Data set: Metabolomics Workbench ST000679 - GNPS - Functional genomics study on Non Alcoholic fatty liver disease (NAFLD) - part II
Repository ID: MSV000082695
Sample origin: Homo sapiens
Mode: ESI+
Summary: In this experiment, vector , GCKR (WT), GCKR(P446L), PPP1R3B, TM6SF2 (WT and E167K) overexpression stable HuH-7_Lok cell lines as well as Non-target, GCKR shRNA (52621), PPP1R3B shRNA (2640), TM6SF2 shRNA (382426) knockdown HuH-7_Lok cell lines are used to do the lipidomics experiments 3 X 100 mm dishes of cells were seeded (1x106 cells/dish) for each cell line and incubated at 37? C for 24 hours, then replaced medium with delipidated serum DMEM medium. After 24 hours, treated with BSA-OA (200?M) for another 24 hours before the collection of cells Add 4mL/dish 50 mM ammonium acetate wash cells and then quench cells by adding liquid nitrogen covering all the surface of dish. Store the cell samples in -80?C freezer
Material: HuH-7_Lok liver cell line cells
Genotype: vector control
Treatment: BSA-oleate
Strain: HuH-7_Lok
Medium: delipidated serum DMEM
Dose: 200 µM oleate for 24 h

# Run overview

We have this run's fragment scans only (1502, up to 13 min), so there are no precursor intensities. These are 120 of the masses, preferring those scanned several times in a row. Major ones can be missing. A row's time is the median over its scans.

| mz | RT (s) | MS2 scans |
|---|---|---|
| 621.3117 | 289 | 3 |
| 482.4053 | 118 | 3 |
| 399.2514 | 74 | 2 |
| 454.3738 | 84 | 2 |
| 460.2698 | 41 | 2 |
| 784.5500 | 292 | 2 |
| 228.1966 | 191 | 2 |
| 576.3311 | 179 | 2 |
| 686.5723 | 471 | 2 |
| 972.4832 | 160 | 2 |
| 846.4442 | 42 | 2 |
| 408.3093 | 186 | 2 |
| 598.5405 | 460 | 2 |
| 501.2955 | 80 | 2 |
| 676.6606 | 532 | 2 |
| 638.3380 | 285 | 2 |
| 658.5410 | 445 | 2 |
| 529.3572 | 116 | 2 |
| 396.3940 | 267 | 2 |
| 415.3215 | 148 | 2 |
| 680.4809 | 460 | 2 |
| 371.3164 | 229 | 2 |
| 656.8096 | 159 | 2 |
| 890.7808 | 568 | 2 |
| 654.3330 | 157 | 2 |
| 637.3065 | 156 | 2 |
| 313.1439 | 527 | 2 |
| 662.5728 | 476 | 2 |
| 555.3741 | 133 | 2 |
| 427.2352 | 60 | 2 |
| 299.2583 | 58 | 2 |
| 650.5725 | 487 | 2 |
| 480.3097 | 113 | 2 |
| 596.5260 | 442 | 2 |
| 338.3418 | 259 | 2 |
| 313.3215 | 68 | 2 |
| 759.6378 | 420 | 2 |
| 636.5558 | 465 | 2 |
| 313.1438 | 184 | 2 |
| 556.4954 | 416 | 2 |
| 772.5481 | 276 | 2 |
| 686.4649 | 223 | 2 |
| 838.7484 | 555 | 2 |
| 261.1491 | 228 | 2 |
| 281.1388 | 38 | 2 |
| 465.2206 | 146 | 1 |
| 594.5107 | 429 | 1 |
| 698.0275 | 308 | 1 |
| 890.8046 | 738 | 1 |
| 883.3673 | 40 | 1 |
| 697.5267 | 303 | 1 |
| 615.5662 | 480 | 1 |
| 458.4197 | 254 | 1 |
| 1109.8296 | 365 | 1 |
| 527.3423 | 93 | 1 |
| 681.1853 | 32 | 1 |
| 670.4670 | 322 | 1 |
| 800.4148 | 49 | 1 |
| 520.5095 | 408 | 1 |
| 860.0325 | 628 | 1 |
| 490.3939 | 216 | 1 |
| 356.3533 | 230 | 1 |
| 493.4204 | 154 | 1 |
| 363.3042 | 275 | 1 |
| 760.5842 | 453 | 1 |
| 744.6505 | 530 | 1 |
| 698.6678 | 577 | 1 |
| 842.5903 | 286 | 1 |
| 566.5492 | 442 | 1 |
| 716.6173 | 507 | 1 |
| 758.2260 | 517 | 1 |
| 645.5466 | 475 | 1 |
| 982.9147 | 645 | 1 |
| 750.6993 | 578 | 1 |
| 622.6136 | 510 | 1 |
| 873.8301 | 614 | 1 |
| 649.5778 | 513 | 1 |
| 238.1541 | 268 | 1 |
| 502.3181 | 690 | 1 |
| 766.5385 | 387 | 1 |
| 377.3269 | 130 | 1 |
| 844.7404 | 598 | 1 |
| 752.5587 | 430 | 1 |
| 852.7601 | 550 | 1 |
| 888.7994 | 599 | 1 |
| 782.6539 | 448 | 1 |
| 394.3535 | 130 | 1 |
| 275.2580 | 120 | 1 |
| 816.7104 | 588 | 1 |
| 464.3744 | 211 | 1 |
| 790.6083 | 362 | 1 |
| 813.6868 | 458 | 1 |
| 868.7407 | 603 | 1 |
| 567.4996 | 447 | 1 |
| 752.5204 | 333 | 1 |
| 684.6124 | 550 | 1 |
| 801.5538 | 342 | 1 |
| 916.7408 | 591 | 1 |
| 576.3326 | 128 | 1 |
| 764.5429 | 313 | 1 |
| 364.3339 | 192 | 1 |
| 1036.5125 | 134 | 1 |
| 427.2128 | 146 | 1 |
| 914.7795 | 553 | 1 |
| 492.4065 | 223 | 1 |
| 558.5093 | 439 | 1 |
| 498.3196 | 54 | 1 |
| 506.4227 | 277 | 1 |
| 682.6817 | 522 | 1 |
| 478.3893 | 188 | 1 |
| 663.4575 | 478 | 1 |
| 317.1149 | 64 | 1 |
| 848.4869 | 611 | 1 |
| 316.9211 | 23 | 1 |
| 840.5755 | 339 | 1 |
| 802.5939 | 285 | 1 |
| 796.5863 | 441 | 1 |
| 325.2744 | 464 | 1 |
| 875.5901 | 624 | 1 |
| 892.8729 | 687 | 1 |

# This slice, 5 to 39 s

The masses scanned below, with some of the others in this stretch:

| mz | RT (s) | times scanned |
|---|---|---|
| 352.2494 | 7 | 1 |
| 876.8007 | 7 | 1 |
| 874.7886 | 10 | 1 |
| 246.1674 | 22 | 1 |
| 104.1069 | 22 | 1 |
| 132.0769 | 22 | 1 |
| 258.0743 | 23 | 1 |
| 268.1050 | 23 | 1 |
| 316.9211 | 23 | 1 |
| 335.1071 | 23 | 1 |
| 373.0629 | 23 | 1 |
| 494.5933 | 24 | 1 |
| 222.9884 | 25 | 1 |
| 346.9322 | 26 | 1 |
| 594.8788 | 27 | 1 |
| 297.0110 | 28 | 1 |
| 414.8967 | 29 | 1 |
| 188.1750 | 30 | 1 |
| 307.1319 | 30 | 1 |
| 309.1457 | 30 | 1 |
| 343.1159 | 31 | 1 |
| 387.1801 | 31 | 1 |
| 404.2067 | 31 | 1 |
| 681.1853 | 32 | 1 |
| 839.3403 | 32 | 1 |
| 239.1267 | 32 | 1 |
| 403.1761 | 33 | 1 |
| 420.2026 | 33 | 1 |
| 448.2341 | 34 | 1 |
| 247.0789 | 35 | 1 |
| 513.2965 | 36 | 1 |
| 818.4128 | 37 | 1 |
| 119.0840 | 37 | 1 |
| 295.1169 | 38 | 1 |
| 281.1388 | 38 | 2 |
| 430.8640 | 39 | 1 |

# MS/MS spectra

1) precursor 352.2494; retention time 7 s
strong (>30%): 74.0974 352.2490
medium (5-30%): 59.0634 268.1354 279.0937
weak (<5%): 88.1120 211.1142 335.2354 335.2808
By mass alone: 74.0974 C4H12N+. Tentative formulas, best first: C20H34NO4+, score 0.32.

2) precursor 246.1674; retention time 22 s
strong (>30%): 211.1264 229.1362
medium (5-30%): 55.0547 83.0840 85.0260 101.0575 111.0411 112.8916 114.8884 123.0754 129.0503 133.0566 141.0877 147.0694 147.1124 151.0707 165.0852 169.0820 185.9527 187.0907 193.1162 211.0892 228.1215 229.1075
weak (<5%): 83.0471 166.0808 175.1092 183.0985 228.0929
No confident match or formula.

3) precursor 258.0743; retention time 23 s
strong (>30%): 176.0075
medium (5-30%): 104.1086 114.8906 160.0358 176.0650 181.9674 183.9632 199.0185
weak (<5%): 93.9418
[M+K]+ of C9H17NO5, probably pantothenic acid, CC(C)(CO)C(O)C(=O)NCCC(=O)O. This ion alone may not settle the call.

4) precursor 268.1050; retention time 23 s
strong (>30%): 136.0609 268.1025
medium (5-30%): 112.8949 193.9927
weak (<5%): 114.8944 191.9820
[M+H]+ of C10H13N5O4, probably Adenosine, Nc1ncnc2c1ncn2C1OC(CO)C(O)C1O.
Possible structures for C10H13N5O4 [M+H]+ (probability): Adenosine, Nc1ncnc2c1ncn2C1OC(CO)C(O)C1O 0.72; none of these 0.28

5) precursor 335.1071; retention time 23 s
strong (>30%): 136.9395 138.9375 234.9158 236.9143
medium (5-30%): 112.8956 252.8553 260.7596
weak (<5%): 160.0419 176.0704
Best ion formula, uncertain: C16H19N2O4S+. Much of the strong signal is not assigned to this ion.

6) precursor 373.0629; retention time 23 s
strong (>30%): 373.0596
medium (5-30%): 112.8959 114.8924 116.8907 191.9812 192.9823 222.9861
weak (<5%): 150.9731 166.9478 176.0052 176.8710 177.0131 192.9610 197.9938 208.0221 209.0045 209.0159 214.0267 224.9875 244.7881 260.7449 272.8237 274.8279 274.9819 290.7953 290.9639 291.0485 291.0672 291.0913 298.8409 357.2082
Reads as inorganic or metal-containing ion.

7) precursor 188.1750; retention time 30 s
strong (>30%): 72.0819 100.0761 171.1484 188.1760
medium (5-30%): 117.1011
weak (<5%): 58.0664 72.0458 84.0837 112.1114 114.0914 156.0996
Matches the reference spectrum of N1-Acetylspermidine. Formula C9H21N3O, ion [M+H]+, structure CC(=O)NCCCNCCCCN.
Assigned peaks: 188.1760: precursor; 171.1484: C9H19N2O+ loss of NH3; 114.0914: C6H12NO+ loss of C3H10N2; 112.1114: C7H14N+ loss of C2H8N2O; 100.0761: C5H10NO+ (*CCCNC(C)=O)

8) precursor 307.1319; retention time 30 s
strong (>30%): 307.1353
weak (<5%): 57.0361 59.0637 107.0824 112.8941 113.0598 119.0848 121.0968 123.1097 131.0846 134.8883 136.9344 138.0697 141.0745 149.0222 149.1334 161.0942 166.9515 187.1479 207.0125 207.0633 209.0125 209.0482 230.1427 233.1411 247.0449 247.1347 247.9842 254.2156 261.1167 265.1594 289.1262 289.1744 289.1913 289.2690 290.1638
By mass alone: 149.1334 C11H17+, 121.0968 C4H13N2O2+, 119.0848 C9H11+.

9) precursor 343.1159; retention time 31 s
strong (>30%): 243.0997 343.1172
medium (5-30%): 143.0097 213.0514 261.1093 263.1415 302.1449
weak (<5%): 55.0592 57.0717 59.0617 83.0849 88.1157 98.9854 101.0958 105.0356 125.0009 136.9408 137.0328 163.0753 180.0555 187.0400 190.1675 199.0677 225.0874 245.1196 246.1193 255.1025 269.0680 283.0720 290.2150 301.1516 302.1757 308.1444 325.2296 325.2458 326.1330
Best ion formula, uncertain: C17H20NaO6+.
Assigned peaks: 343.1172: precursor; 261.1093: C13H18NaO4+ loss of C4H2O2; 255.1025: C16H15O3+; 243.0997: C13H16NaO3+; 225.0874: C13H14NaO2+; 213.0514: C11H10NaO3+; 187.0400: C11H7O3+; 163.0753: C10H11O2+; 143.0097: C7H4NaO2+; 101.0958: C6H13O+; 83.0849: C6H11+

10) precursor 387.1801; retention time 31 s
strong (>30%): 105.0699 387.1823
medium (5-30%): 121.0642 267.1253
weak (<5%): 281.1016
C22H27O6+; most likely C22H26O6 as [M+H]+. No structure assigned.
Assigned peaks: 387.1823: precursor; 281.1016: C14H17O6+; 121.0642: C8H9O+; 105.0699: C8H9+
Possible structures for C22H26O6 [M+H]+ (probability): Cc1ccc(C2OC3COC(c4ccc(C)cc4)OC3C(C(O)CO)O2)cc1 0.51; Cc1ccc(C2OCC(C3OC(c4ccc(C)cc4)OC3C(O)CO)O2)cc1 0.05; Cc1ccc(C2OCC(C(O)C(O)C3COC(c4ccc(C)cc4)O3)O2)cc1 0.04; none of these 0.40

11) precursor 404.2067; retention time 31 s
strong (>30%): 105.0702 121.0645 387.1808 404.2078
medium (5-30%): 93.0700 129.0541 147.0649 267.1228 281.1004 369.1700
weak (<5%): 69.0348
Elutes with scan 10, and the two masses fit one molecule, C22H26O6, as [M+H]+ there and [M+NH4]+ here. The ion is then C22H30NO6+.
Assigned peaks: 404.2078: precursor; 387.1808: C22H27O6+ loss of NH3; 369.1700: C22H25O5+ loss of H2O + NH3; 281.1004: C14H17O6+; 267.1228: C14H19O5+; 147.0649: C6H11O4+; 129.0541: C6H9O3+; 121.0645: C8H9O+; 105.0702: C8H9+; 93.0700: C7H9+
Possible structures for C22H26O6 [M+NH4]+ (probability): Cc1ccc(C2OC3COC(c4ccc(C)cc4)OC3C(C(O)CO)O2)cc1 0.47; Cc1cccc(C2OC3COC(c4cccc(C)c4)OC3C(C(O)CO)O2)c1 0.06; Cc1ccccc1C1OC2COC(c3ccccc3C)OC2C(C(O)CO)O1 0.05; Cc1ccc(C2OCC(C3OC(c4ccc(C)cc4)OC3C(O)CO)O2)cc1 0.04; none of these 0.38

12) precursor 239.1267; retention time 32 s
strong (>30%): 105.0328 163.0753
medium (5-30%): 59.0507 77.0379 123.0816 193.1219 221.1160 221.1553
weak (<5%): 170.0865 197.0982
C13H19O4+; most likely C13H18O4 as [M+H]+. No structure assigned.
Assigned peaks: 221.1160: C13H17O3+ loss of H2O; 193.1219: C12H17O2+ loss of CH2O2; 163.0753: C10H11O2+ loss of C3H8O2; 105.0328: C7H5O+; 77.0379: C6H5+
Possible structures for C13H18O4 [M+H]+ (probability): 1-(2-hydroxypropoxy)propan-2-yl benzoate, CC(O)COCC(C)OC(=O)c1ccccc1 0.17; 1-(1-hydroxypropan-2-yloxy)propan-2-yl benzoate, CC(CO)OCC(C)OC(=O)c1ccccc1 0.05; 2-(2-hydroxypropoxy)propyl benzoate, CC(O)COC(C)COC(=O)c1ccccc1 0.03; 3-(3-hydroxypropoxy)propyl benzoate, O=C(OCCCOCCCO)c1ccccc1 0.03; none of these 0.72

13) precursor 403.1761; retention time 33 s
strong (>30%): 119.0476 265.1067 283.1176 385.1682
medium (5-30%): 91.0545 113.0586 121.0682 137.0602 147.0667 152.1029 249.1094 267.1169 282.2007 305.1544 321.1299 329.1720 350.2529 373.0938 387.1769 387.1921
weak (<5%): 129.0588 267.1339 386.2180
By mass alone: 91.0545 C7H7+. Tentative formulas, best first: C23H23N4O3+, score 0.46.

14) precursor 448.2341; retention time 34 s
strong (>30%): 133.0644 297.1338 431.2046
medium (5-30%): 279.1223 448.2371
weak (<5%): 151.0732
C24H34NO7+; most likely C24H30O7 as [M+NH4]+. No structure assigned.
Assigned peaks: 448.2371: precursor; 431.2046: C24H31O7+ loss of NH3; 297.1338: C15H21O6+; 279.1223: C15H19O5+; 133.0644: C9H9O+

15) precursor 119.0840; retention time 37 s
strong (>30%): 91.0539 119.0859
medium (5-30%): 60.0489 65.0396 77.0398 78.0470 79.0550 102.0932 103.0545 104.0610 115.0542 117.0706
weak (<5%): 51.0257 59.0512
By mass alone: 103.0545 C8H7+, 91.0539 C7H7+.

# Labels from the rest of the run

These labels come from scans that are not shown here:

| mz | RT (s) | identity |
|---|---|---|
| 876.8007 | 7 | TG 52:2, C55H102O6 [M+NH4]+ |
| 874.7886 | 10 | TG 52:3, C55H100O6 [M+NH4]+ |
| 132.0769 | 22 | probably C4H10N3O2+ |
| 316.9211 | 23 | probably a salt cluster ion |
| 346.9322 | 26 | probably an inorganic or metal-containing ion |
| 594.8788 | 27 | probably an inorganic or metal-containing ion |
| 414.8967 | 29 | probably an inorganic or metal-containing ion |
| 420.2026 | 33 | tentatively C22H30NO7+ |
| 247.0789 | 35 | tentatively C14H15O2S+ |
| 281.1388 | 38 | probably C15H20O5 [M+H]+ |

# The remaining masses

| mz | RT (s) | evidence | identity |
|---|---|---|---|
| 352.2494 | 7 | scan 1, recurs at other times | no label (perhaps background, or a peak's tail) |
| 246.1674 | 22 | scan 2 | no label |
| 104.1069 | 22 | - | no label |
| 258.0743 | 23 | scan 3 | likely pantothenic acid, C9H17NO5 [M+K]+ |
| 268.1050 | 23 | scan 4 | likely Adenosine, C10H13N5O4 [M+H]+ |
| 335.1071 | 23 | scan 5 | tentatively C16H19N2O4S+ (the spectrum may be mixed) |
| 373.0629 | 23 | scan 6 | probably an inorganic or metal-containing ion |
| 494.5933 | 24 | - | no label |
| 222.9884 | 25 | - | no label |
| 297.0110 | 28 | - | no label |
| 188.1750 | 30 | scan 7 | putatively N1-Acetylspermidine, C9H21N3O [M+H]+ |
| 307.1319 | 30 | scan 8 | no label |
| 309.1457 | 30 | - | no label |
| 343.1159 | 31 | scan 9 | tentatively C17H20NaO6+ |
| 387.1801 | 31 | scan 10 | probably C22H26O6 [M+H]+ |
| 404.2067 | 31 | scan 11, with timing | probably [M+NH4]+ of the molecule that gives 387.1801 (C22H26O6) |
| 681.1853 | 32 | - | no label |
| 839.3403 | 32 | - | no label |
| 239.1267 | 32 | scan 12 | probably C13H18O4 [M+H]+ |
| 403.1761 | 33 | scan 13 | no label |
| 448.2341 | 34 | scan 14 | probably C24H30O7 [M+NH4]+ |
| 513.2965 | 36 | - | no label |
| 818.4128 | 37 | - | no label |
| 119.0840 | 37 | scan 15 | no label |
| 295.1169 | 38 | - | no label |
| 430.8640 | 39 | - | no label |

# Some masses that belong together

- At 31 s, 2 masses probably come from one molecule, C22H26O6: 387.1801 [M+H]+ and 404.2067 [M+NH4]+.